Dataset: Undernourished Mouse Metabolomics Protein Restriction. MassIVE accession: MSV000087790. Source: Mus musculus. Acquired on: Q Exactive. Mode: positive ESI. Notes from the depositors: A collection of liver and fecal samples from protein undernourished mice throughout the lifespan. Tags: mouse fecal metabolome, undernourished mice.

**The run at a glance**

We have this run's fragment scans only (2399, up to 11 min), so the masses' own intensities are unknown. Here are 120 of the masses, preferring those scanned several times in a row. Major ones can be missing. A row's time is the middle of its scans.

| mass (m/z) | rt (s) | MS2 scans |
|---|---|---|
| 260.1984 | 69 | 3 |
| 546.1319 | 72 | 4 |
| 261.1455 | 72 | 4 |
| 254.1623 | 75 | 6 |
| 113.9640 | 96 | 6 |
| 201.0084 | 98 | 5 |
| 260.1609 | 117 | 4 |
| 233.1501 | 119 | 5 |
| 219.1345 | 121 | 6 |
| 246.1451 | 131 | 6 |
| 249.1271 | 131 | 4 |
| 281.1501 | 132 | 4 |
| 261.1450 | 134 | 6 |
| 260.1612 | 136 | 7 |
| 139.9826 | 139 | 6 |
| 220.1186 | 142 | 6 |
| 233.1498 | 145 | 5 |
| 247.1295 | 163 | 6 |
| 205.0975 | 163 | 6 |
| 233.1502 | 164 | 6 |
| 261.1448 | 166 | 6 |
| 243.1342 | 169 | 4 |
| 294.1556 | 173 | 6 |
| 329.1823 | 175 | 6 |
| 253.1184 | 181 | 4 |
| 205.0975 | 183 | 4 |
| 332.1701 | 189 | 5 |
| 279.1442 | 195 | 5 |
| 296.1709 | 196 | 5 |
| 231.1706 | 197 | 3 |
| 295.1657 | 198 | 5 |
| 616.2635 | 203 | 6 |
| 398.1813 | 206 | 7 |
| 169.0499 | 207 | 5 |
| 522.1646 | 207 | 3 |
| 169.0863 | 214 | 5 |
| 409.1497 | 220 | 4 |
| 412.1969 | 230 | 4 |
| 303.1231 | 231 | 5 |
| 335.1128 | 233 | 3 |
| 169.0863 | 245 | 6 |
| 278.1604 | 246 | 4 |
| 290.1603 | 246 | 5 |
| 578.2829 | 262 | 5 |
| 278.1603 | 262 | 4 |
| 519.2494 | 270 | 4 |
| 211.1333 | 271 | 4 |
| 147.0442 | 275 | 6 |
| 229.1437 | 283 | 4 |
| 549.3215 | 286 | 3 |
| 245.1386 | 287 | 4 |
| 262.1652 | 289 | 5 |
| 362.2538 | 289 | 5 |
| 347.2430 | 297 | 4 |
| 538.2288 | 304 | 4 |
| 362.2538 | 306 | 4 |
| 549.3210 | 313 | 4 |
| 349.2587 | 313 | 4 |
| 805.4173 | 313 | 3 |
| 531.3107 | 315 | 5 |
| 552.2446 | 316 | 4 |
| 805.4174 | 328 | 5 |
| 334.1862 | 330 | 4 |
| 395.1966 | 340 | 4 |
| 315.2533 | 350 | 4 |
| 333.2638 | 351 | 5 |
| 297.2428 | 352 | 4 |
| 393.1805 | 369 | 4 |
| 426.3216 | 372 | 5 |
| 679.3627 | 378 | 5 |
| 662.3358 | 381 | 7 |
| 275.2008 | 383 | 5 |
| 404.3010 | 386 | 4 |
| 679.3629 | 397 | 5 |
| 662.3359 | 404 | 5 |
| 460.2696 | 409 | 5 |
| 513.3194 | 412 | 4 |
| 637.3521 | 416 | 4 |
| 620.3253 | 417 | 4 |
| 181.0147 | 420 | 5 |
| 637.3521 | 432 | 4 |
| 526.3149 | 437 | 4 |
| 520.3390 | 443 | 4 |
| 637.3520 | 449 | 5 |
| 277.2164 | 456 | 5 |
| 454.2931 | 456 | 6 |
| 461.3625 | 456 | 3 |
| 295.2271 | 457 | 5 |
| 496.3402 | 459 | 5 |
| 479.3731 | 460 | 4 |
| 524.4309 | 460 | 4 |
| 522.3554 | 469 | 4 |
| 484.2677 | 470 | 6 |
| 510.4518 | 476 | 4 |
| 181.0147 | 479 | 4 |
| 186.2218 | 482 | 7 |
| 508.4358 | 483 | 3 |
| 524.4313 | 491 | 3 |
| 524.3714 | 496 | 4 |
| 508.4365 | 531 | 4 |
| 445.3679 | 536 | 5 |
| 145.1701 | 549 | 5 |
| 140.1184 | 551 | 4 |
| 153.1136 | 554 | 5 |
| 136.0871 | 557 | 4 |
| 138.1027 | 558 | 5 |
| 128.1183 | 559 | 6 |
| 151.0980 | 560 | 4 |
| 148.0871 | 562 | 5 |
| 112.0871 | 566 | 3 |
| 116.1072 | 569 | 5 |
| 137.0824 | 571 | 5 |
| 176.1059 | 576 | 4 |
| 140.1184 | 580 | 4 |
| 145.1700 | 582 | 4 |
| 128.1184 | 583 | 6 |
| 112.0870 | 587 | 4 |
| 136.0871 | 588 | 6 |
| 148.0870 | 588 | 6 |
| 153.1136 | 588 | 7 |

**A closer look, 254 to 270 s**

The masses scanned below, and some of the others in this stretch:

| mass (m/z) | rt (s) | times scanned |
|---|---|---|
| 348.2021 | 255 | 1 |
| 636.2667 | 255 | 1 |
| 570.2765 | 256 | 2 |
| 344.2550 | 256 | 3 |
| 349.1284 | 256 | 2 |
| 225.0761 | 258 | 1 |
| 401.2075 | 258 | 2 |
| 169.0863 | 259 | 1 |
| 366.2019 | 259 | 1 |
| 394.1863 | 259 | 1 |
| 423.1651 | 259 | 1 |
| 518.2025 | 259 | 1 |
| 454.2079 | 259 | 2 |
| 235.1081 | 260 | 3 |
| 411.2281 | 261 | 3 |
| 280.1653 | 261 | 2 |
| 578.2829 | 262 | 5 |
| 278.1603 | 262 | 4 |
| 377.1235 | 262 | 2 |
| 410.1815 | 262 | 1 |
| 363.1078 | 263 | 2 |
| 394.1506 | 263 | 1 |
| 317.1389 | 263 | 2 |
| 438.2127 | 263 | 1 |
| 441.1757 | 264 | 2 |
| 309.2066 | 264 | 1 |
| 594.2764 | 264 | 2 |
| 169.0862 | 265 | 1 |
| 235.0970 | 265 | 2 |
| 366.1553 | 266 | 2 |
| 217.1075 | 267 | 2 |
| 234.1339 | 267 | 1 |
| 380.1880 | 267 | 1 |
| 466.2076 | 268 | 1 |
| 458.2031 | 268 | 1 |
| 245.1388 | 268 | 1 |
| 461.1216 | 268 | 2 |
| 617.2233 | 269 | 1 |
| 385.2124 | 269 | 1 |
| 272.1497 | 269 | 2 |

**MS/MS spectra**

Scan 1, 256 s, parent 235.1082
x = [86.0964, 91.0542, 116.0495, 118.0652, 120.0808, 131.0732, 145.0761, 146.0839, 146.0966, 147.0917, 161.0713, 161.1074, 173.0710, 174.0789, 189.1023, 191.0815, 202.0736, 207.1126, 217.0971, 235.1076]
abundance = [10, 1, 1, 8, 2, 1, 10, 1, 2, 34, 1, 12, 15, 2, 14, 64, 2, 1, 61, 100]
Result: Composition C12H15N2O3+; not identified further. Likely class: Diazanaphthalenes.
Fragment ions:
  235.1076 C12H15N2O3+ precursor
  217.0971 C12H13N2O2+ (loss of H2O)
  191.0815 C10H11N2O2+ (loss of C2H4O)
  189.1023 C11H13N2O+ (loss of CH2O2)
  173.0710 C10H9N2O+ (loss of C2H6O2)
  161.1074 C10H13N2+ (loss of C2H2O3)
  147.0917 C9H11N2+ (loss of C3H4O3)
  145.0761 C9H9N2+ (loss of C3H6O3)
  118.0652 C8H8N+

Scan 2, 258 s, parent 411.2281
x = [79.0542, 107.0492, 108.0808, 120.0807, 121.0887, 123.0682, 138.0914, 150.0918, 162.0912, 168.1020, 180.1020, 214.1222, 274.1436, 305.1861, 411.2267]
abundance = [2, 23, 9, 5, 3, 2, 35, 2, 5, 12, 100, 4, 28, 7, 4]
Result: Ion C24H31N2O4+, likely [M+H]+ of C24H30N2O4; structure open.
Fragment ions:
  411.2267 C24H31N2O4+ precursor
  305.1861 C17H25N2O3+
  274.1436 C16H20NO3+
  180.1020 C10H14NO2+
  168.1020 C9H14NO2+
  162.0912 C10H12NO+
  138.0914 C8H12NO+
  120.0807 C8H10N+
  108.0808 C7H10N+
  107.0492 C7H7O+

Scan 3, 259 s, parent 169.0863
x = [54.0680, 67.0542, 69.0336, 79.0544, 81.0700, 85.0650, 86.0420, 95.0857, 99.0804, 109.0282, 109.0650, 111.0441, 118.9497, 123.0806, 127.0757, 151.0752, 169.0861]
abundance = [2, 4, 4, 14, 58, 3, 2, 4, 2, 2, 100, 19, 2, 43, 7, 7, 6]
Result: Composition C9H13O3+; not identified further.
Fragment ions:
  169.0861 C9H13O3+ precursor
  151.0752 C9H11O2+ (loss of H2O)
  127.0757 C7H11O2+ (loss of C2H2O)
  123.0806 C8H11O+ (loss of CH2O2)
  111.0441 C6H7O2+ (loss of C3H6O)
  109.0650 C7H9O+ (loss of C2H4O2)
  81.0700 C6H9+ (loss of C3H4O3)
  79.0544 C6H7+ (loss of C3H6O3)
  69.0336 C4H5O+
  67.0542 C5H7+

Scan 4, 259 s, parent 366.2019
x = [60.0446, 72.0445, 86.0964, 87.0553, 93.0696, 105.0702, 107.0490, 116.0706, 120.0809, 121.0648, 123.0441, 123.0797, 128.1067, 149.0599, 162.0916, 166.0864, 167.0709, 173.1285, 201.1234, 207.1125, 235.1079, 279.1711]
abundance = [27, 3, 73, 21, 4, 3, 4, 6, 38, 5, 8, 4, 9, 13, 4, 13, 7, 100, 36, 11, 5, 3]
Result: [M+H]+ of C18H27N3O5; a weak lead is Ser-Leu-Phe, CC(C)CC(NC(=O)C(N)CO)C(=O)NC(Cc1ccccc1)C(=O)O or something close to it. Likely class: Polypeptides.
Chance of each structure for C18H27N3O5 [M+H]+:
  Ser-Leu-Phe, CC(C)CC(NC(=O)C(N)CO)C(=O)NC(Cc1ccccc1)C(=O)O: 0.26
  Ser-Ile-Phe, CCC(C)C(NC(=O)C(N)CO)C(=O)NC(Cc1ccccc1)C(=O)O: 0.07
  something else: 0.67
Fragment ions:
  235.1079 C12H15N2O3+
  207.1125 C11H15N2O2+
  201.1234 C9H17N2O3+
  173.1285 C8H17N2O2+
  167.0709 C9H11O3+
  166.0864 C9H12NO2+
  149.0599 C9H9O2+
  128.1067 C7H14NO+
  123.0797 C8H11O+
  123.0441 C7H7O2+
  121.0648 C8H9O+
  120.0809 C8H10N+
  116.0706 C5H10NO2+
  87.0553 C3H7N2O+
  86.0964 C5H12N+
  60.0446 C2H6NO+

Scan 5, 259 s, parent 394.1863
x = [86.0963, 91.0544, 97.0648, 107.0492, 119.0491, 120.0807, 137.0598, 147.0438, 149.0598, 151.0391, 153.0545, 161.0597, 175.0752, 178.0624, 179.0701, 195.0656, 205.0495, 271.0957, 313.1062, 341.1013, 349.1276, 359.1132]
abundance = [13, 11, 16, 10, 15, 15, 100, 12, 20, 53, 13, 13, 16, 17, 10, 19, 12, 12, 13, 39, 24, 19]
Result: Ion C20H28NO7+, likely [M+NH4]+ of C20H24O7; structure open.
Chance of each structure for C20H24O7 [M+NH4]+:
  COc1cc(C(=O)C(CO)Oc2ccc(CCCO)cc2OC)ccc1O (in silico): 0.11
  CCOC(c1ccc(O)c(OC)c1)C(CO)Oc1ccc(C=O)cc1OC (in silico): 0.04
  something else: 0.85
Fragment ions:
  349.1276 C18H21O7+ (loss of C2H7N)
  313.1062 C18H17O5+
  205.0495 C11H9O4+
  195.0656 C10H11O4+
  179.0701 C10H11O3+
  178.0624 C10H10O3+•
  175.0752 C11H11O2+
  161.0597 C10H9O2+
  153.0545 C8H9O3+
  151.0391 C8H7O3+
  149.0598 C9H9O2+
  147.0438 C9H7O2+
  137.0598 C8H9O2+
  119.0491 C8H7O+
  107.0492 C7H7O+
  97.0648 C6H9O+
  91.0544 C7H7+

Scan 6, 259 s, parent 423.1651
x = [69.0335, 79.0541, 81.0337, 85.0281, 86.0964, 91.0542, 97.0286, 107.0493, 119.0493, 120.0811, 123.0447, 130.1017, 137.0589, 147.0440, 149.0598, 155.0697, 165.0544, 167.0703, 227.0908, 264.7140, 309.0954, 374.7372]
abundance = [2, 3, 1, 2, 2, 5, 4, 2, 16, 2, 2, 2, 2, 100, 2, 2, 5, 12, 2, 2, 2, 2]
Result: Ion C21H27O9+, likely [M+H]+ of C21H26O9; structure open. Likely class: Cinnamic acids and derivatives.
Chance of each structure for C21H26O9 [M+H]+:
  O=C(C=Cc1ccc(O)cc1)OC1C(CO)OC(OC2CC=CCC2O)C(O)C1O (in silico): 0.05
  O=C(C=Cc1ccc(O)cc1)OC1C(OC2CC=CCC2O)OC(CO)C(O)C1O: 0.04
  O=C(C=Cc1ccc(O)cc1)OC1C(O)C(CO)OC(OC2CC=CCC2O)C1O (in silico): 0.03
  something else: 0.88
Fragment ions:
  167.0703 C9H11O3+
  165.0544 C9H9O3+
  147.0440 C9H7O2+
  119.0493 C8H7O+
  91.0542 C7H7+

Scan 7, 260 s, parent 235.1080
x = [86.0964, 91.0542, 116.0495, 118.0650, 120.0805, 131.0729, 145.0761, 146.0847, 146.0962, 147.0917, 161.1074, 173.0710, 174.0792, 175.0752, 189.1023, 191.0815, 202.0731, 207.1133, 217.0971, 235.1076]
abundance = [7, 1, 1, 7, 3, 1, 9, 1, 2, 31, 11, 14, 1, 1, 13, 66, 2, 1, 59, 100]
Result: Composition C12H15N2O3+; not identified further. Likely class: Diazanaphthalenes.
Fragment ions:
  235.1076 C12H15N2O3+ precursor
  217.0971 C12H13N2O2+ (loss of H2O)
  191.0815 C10H11N2O2+ (loss of C2H4O)
  189.1023 C11H13N2O+ (loss of CH2O2)
  173.0710 C10H9N2O+ (loss of C2H6O2)
  161.1074 C10H13N2+ (loss of C2H2O3)
  147.0917 C9H11N2+ (loss of C3H4O3)
  145.0761 C9H9N2+ (loss of C3H6O3)
  120.0805 C8H10N+
  118.0650 C8H8N+

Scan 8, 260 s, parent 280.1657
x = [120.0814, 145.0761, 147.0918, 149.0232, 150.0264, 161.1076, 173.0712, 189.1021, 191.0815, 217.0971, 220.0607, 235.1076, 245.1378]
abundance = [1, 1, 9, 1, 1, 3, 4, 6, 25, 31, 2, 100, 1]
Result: Ion formula probably C14H22N3O3+.
Fragment ions:
  235.1076 C12H15N2O3+ (loss of C2H7N)
  217.0971 C12H13N2O2+
  191.0815 C10H11N2O2+ (loss of C4H11NO)
  189.1021 C11H13N2O+ (loss of C3H9NO2)
  147.0918 C9H11N2+

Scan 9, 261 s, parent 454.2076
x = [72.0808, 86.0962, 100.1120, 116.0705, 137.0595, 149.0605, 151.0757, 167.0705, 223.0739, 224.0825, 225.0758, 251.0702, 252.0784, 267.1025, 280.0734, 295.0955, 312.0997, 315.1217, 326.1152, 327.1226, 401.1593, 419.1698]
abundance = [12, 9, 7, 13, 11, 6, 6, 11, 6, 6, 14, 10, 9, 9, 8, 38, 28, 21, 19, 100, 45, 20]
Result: Ion C22H32NO9+, likely [M+NH4]+ of C22H28O9; structure open.
Fragment ions:
  419.1698 C22H27O8+ (loss of H2O + NH3)
  401.1593 C22H25O7+ (loss of 2 H2O + NH3)
  327.1226 C19H19O5+
  326.1152 C19H18O5+•
  225.0758 C11H13O5+
  167.0705 C9H11O3+
  151.0757 C9H11O2+
  149.0605 C9H9O2+
  137.0595 C8H9O2+

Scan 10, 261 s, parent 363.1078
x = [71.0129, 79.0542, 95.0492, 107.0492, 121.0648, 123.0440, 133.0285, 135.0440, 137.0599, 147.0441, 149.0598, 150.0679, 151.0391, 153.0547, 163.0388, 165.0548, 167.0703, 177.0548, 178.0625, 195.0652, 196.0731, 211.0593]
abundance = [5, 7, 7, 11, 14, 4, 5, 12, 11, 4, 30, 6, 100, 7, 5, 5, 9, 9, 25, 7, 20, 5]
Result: Ion C18H19O8+, likely [M+H]+ of C18H18O8; structure open.
Chance of each structure for C18H18O8 [M+H]+:
  COc1cc(C(=O)C(CO)Oc2ccc(C(=O)O)cc2OC)ccc1O (in silico): 0.18
  something else: 0.82
Fragment ions:
  211.0593 C10H11O5+
  196.0731 C10H12O4+•
  195.0652 C10H11O4+
  178.0625 C10H10O3+•
  177.0548 C10H9O3+
  167.0703 C9H11O3+
  165.0548 C9H9O3+
  163.0388 C9H7O3+
  153.0547 C8H9O3+
  151.0391 C8H7O3+
  149.0598 C9H9O2+
  147.0441 C9H7O2+
  137.0599 C8H9O2+
  135.0440 C8H7O2+
  133.0285 C8H5O2+
  123.0440 C7H7O2+
  121.0648 C8H9O+
  107.0492 C7H7O+
  95.0492 C6H7O+
  79.0542 C6H7+
  71.0129 C3H3O2+

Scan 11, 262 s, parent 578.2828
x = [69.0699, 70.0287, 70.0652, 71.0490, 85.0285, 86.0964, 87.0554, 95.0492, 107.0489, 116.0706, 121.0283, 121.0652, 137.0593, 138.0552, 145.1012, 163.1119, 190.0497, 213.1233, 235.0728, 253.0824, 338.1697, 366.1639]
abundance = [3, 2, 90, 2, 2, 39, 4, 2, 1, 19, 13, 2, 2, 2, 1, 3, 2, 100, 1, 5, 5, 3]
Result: Ion formula probably C27H40N5O9+.
Fragment ions:
  253.0824 C11H13N2O5+
  213.1233 C10H17N2O3+
  121.0283 C7H5O2+
  116.0706 C5H10NO2+
  86.0964 C5H12N+
  70.0652 C4H8N+

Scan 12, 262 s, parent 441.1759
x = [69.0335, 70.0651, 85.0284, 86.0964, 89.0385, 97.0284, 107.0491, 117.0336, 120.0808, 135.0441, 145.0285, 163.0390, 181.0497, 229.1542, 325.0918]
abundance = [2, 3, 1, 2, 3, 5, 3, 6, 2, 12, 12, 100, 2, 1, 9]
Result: C21H28O10, [M+H]+, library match (level 2). SMILES C1CCCC(O)C1OC1OC(COC(=O)C=Cc2ccc(O)c(O)c2)C(O)C(O)C1O Isomers are not excluded. Belongs to Phenylpropanoids and polyketides > Cinnamic acids and derivatives.
Fragment ions:
  325.0918 C15H17O8+
  181.0497 C9H9O4+
  163.0390 C9H7O3+
  145.0285 C9H5O2+
  135.0441 C8H7O2+
  117.0336 C8H5O+
  107.0491 C7H7O+
  89.0385 C7H5+
  85.0284 C4H5O2+

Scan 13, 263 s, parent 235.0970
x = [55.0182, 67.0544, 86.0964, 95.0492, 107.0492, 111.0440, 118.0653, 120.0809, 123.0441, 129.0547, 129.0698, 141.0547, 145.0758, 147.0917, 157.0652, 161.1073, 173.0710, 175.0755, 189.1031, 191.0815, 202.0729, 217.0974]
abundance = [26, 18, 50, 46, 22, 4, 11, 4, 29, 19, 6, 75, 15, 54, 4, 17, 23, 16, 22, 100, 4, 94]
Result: Neutral losses: C2H4O2 to 175.0755. By mass alone: 161.1073 C10H13N2+, 145.0758 C9H9N2+, 141.0547 C7H9O3+, 129.0698 C10H9+, 129.0547 C6H9O3+, 123.0441 C7H7O2+, 118.0653 C8H8N+, 107.0492 C7H7O+, 95.0492 C6H7O+, 86.0964 C5H12N+, 67.0544 C5H7+, 55.0182 C3H3O+. Often a marker: 86.0964 (leucine or isoleucine immonium); isomers are possible.

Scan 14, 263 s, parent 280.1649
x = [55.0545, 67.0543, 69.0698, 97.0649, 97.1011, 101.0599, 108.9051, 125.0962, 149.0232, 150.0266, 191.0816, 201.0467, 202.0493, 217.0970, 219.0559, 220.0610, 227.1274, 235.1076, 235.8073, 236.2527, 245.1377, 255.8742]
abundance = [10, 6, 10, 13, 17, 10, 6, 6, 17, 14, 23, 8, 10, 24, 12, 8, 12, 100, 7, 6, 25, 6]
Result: Ion formula probably C14H22N3O3+. A better scan would help confirm this.
Fragment ions:
  235.1076 C12H15N2O3+ (loss of C2H7N)
  227.1274 C10H17N3O3+•
  217.0970 C12H13N2O2+
  191.0816 C10H11N2O2+ (loss of C4H11NO)
  149.0232 C8H5O3+
  125.0962 C8H13O+
  101.0599 C5H9O2+
  97.1011 C7H13+
  97.0649 C6H9O+
  69.0698 C5H9+
  67.0543 C5H7+
  55.0545 C4H7+

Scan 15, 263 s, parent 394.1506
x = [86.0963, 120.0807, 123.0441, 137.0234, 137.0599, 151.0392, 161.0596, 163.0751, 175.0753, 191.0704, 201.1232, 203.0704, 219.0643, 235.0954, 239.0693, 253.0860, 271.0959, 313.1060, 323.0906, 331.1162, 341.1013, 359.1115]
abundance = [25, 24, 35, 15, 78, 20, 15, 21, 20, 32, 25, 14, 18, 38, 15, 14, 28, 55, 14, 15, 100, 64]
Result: Ion formula probably C19H24NO8+.
Fragment ions:
  359.1115 C19H19O7+ (loss of H2O + NH3)
  341.1013 C19H17O6+ (loss of 2 H2O + NH3)
  323.0906 C19H15O5+
  313.1060 C18H17O5+
  271.0959 C16H15O4+
  253.0860 C16H13O3+
  219.0643 C12H11O4+
  203.0704 C12H11O3+
  191.0704 C11H11O3+
  175.0753 C11H11O2+
  163.0751 C10H11O2+
  161.0596 C10H9O2+
  151.0392 C8H7O3+
  137.0599 C8H9O2+
  137.0234 C7H5O3+
  123.0441 C7H7O2+

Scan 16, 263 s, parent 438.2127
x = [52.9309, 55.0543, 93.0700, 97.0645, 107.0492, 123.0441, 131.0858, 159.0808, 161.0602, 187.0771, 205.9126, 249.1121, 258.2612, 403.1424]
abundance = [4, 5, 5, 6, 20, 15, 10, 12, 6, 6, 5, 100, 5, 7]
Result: Ranked ion formulas (unconfirmed): C22H32NO8+ 0.77. If right, neutral C22H28O8, [M+NH4]+. If C22H32NO8+: assigned product ions: 249.1121 C14H17O4+, 161.0602 C10H9O2+, 159.0808 C11H11O+, 131.0858 C10H11+, 123.0441 C7H7O2+, 107.0492 C7H7O+, 97.0645 C6H9O+, 93.0700 C7H9+, 55.0543 C4H7+.

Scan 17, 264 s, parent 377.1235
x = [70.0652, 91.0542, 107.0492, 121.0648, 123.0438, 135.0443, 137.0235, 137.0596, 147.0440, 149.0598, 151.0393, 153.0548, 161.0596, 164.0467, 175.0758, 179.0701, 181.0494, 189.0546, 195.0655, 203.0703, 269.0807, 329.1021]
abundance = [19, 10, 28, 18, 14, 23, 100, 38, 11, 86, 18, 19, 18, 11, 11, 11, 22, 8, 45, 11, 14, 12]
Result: Level 4: C19H20O8 | [M+H]+.
Fragment ions:
  329.1021 C18H17O6+ (loss of CH4O2)
  269.0807 C16H13O4+
  203.0703 C12H11O3+
  195.0655 C10H11O4+
  189.0546 C11H9O3+
  181.0494 C9H9O4+
  179.0701 C10H11O3+
  175.0758 C11H11O2+
  164.0467 C9H8O3+•
  161.0596 C10H9O2+
  153.0548 C8H9O3+
  151.0393 C8H7O3+
  149.0598 C9H9O2+
  147.0440 C9H7O2+
  137.0596 C8H9O2+
  137.0235 C7H5O3+
  135.0443 C8H7O2+
  123.0438 C7H7O2+
  121.0648 C8H9O+
  107.0492 C7H7O+
  91.0542 C7H7+

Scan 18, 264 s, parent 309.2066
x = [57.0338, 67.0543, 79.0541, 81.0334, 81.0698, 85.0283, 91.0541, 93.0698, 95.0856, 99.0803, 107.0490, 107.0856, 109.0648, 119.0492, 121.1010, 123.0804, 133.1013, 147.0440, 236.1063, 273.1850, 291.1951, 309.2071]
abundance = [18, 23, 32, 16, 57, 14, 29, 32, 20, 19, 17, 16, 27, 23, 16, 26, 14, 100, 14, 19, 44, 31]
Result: Composition C18H29O4+; not identified further.
Fragment ions:
  309.2071 C18H29O4+ precursor
  291.1951 C18H27O3+ (loss of H2O)
  273.1850 C18H25O2+ (loss of 2 H2O)
  147.0440 C9H7O2+
  133.1013 C10H13+
  123.0804 C8H11O+
  121.1010 C9H13+
  119.0492 C8H7O+
  109.0648 C7H9O+
  107.0856 C8H11+
  107.0490 C7H7O+
  99.0803 C6H11O+
  95.0856 C7H11+
  93.0698 C7H9+
  91.0541 C7H7+
  85.0283 C4H5O2+
  81.0698 C6H9+
  81.0334 C5H5O+
  79.0541 C6H7+
  67.0543 C5H7+
  57.0338 C3H5O+

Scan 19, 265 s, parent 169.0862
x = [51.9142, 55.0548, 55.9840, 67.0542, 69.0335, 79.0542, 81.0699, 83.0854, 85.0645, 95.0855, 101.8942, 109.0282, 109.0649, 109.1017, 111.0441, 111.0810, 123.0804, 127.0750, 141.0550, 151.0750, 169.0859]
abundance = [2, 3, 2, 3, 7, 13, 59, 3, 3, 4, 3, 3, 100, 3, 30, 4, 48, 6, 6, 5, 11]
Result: Ion C9H13O3+, likely [M+H]+ of C9H12O3; structure open.
Chance of each structure for C9H12O3 [M+H]+:
  3-methyl-2-(3-oxobutyl)-2H-furan-5-one, CC(=O)CCC1OC(=O)C=C1C: 0.24
  CC(=O)CCC1=C(C)COC1=O (in silico): 0.08
  3,5-dimethyl-5-(2-oxopropyl)furan-2-one, CC(=O)CC1(C)C=C(C)C(=O)O1: 0.05
  2-(3-oxobutyl)cyclopentane-1,3-dione, CC(=O)CCC1C(=O)CCC1=O: 0.03
  something else: 0.60
Fragment ions:
  169.0859 C9H13O3+ precursor
  151.0750 C9H11O2+ (loss of H2O)
  141.0550 C7H9O3+ (loss of C2H4)
  127.0750 C7H11O2+ (loss of C2H2O)
  123.0804 C8H11O+ (loss of CH2O2)
  111.0810 C7H11O+ (loss of C2H2O2)
  111.0441 C6H7O2+ (loss of C3H6O)
  109.0649 C7H9O+ (loss of C2H4O2)
  95.0855 C7H11+ (loss of C2H2O3)
  81.0699 C6H9+ (loss of C3H4O3)
  79.0542 C6H7+ (loss of C3H6O3)
  69.0335 C4H5O+

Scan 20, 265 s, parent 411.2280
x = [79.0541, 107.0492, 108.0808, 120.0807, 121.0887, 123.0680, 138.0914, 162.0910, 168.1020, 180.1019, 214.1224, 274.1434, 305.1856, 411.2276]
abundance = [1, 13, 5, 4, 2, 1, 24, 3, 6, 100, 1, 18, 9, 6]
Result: Ion C24H31N2O4+, likely [M+H]+ of C24H30N2O4; structure open.
Fragment ions:
  411.2276 C24H31N2O4+ precursor
  305.1856 C17H25N2O3+
  274.1434 C16H20NO3+
  180.1019 C10H14NO2+
  168.1020 C9H14NO2+
  138.0914 C8H12NO+
  120.0807 C8H10N+
  108.0808 C7H10N+
  107.0492 C7H7O+

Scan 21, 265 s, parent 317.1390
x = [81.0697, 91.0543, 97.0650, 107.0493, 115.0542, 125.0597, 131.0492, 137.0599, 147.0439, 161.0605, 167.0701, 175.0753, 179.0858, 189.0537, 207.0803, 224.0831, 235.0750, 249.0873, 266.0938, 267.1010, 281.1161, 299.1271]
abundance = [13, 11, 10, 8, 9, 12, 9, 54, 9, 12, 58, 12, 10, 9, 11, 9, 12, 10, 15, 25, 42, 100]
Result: Composition C18H21O5+; not identified further.
Fragment ions:
  299.1271 C18H19O4+ (loss of H2O)
  267.1010 C17H15O3+
  266.0938 C17H14O3+•
  235.0750 C16H11O2+
  207.0803 C15H11O+
  189.0537 C11H9O3+
  179.0858 C14H11+
  175.0753 C11H11O2+
  167.0701 C9H11O3+
  161.0605 C10H9O2+
  147.0439 C9H7O2+
  137.0599 C8H9O2+
  131.0492 C9H7O+
  125.0597 C7H9O2+
  115.0542 C9H7+
  107.0493 C7H7O+
  97.0650 C6H9O+
  91.0543 C7H7+
  81.0697 C6H9+

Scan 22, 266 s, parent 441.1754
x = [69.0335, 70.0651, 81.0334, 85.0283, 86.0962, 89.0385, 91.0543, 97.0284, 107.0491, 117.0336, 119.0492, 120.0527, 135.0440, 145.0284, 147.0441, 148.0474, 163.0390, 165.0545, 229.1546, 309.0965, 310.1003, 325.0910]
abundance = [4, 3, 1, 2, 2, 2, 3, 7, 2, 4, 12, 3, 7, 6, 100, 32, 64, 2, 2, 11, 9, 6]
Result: Ion C21H29O10+, likely [M+H]+ of C21H28O10; structure open.
Chance of each structure for C21H28O10 [M+H]+:
  Grandidentoside, O=C(C=Cc1ccc(O)c(O)c1)OC1C(OC2CCCCC2O)OC(CO)C(O)C1O: 0.06
  O=C(C=Cc1ccc(O)c(O)c1)OCC1OC(OC2CCCCC2O)C(O)C(O)C1O: 0.04
  O=C(C=Cc1ccc(O)c(O)c1)OC1C(O)C(CO)OC(OC2CCCCC2O)C1O: 0.04
  something else: 0.86
Fragment ions:
  325.0910 C15H17O8+
  309.0965 C15H17O7+
  163.0390 C9H7O3+
  147.0441 C9H7O2+
  145.0284 C9H5O2+
  135.0440 C8H7O2+
  119.0492 C8H7O+
  117.0336 C8H5O+
  97.0284 C5H5O2+

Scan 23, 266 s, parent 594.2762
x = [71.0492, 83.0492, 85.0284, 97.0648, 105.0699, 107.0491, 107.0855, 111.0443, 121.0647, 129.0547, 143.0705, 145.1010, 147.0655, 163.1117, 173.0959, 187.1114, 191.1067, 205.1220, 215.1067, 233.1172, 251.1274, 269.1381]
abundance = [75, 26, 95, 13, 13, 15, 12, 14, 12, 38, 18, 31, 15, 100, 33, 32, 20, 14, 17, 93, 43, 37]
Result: Composition C26H44NO14+; not identified further.
Fragment ions:
  269.1381 C14H21O5+
  251.1274 C14H19O4+
  233.1172 C14H17O3+
  215.1067 C14H15O2+
  205.1220 C13H17O2+
  191.1067 C12H15O2+
  187.1114 C13H15O+
  173.0959 C12H13O+
  163.1117 C11H15O+
  147.0655 C6H11O4+
  145.1010 C11H13+
  143.0705 C7H11O3+
  129.0547 C6H9O3+
  121.0647 C8H9O+
  111.0443 C6H7O2+
  107.0855 C8H11+
  107.0491 C7H7O+
  105.0699 C8H9+
  97.0648 C6H9O+
  85.0284 C4H5O2+
  83.0492 C5H7O+
  71.0492 C4H7O+

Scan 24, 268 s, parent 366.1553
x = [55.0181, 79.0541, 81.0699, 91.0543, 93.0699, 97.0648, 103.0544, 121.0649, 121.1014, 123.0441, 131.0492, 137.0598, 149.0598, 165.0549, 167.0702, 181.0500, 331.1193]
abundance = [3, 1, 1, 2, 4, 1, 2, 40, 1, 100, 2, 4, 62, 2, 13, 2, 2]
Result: Ion C18H24NO7+, likely [M+NH4]+ of C18H20O7; structure open.
Fragment ions:
  167.0702 C9H11O3+
  149.0598 C9H9O2+
  137.0598 C8H9O2+
  123.0441 C7H7O2+
  121.0649 C8H9O+

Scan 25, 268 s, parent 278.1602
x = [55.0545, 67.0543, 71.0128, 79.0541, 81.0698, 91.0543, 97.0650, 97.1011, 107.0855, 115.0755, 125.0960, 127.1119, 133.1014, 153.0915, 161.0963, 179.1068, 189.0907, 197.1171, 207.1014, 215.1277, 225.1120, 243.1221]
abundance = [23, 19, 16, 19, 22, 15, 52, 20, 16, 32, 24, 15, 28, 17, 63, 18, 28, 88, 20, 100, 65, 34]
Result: Ion C12H24NO6+, likely [M+NH4]+ of C12H20O6; structure open.
Chance of each structure for C12H20O6 [M+NH4]+:
  O=C(O)CCCCCCCC(=O)CC(O)C(=O)O (in silico): 0.13
  8-[(2S,4S)-2,4-dihydroxy-3-oxooxolan-2-yl]octanoic acid, O=C(O)CCCCCCCC1(O)OCC(O)C1=O: 0.09
  something else: 0.78
Fragment ions:
  243.1221 C12H19O5+ (loss of H2O + NH3)
  225.1120 C12H17O4+ (loss of 2 H2O + NH3)
  215.1277 C11H19O4+ (loss of CH5NO2)
  207.1014 C12H15O3+
  197.1171 C11H17O3+
  189.0907 C12H13O2+
  179.1068 C11H15O2+
  161.0963 C11H13O+
  153.0915 C9H13O2+
  133.1014 C10H13+
  127.1119 C8H15O+
  125.0960 C8H13O+
  115.0755 C6H11O2+
  107.0855 C8H11+
  97.1011 C7H13+
  97.0650 C6H9O+
  91.0543 C7H7+
  81.0698 C6H9+
  79.0541 C6H7+
  71.0128 C3H3O2+
  67.0543 C5H7+
  55.0545 C4H7+

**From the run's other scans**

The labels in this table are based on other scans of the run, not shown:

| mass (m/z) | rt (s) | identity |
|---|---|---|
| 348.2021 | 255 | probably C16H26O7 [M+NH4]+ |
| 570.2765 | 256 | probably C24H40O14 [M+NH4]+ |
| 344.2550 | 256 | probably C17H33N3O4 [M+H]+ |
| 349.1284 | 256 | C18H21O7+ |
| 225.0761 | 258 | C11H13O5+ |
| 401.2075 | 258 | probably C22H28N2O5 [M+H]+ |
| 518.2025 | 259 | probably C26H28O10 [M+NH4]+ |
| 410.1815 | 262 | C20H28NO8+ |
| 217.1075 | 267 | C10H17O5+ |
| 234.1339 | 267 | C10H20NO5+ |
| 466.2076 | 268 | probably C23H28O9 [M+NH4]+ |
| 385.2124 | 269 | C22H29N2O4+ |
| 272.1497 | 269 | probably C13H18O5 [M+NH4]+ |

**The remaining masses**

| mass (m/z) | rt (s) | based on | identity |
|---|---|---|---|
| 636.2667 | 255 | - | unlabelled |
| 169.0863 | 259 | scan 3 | C9H13O3+ |
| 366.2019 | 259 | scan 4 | tentatively Ser-Leu-Phe or an isomer, C18H27N3O5 [M+H]+ |
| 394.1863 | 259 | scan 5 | probably C20H24O7 [M+NH4]+ |
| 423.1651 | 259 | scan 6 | probably C21H26O9 [M+H]+ |
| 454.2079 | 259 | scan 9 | probably C22H28O9 [M+NH4]+ |
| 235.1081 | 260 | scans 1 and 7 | C12H15N2O3+ |
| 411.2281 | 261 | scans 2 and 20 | probably C24H30N2O4 [M+H]+ |
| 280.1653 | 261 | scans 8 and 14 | tentatively C14H22N3O3+ |
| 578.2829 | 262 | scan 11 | tentatively C27H40N5O9+ |
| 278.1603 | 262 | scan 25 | probably C12H20O6 [M+NH4]+ |
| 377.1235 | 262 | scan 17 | probably C19H20O8 [M+H]+ |
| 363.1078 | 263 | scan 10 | probably C18H18O8 [M+H]+ |
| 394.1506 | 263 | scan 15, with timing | probably [M+NH4]+ of the molecule that gives 377.1235 (C19H20O8) |
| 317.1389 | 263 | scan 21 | C18H21O5+ |
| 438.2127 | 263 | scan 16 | unlabelled |
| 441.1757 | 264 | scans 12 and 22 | putatively O=C(C=Cc1ccc(O)c(O)c1)OCC1OC(OC2CCCCC2O)C(O)C(O)C1O or an isomer, C21H28O10 [M+H]+ |
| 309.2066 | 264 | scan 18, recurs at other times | C18H29O4+ (perhaps background, or a peak's tail) |
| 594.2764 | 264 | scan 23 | C26H44NO14+ |
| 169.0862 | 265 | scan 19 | probably C9H12O3 [M+H]+ |
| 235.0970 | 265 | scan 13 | unlabelled |
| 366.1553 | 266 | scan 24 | probably C18H20O7 [M+NH4]+ |
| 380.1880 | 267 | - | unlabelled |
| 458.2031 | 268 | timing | probably [M+NH4]+ of the molecule that gives 441.1757 (C21H28O10) |
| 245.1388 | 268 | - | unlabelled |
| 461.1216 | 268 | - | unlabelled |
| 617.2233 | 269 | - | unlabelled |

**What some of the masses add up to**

- At 262 s, 2 masses probably come from one molecule, C19H20O8: 377.1235 [M+H]+ and 394.1506 [M+NH4]+.
- At 264 s, 2 masses probably come from one molecule, putatively O=C(C=Cc1ccc(O)c(O)c1)OCC1OC(OC2CCCCC2O)C(O)C(O)C1O or an isomer (C21H28O10): 441.1757 [M+H]+ and 458.2031 [M+NH4]+.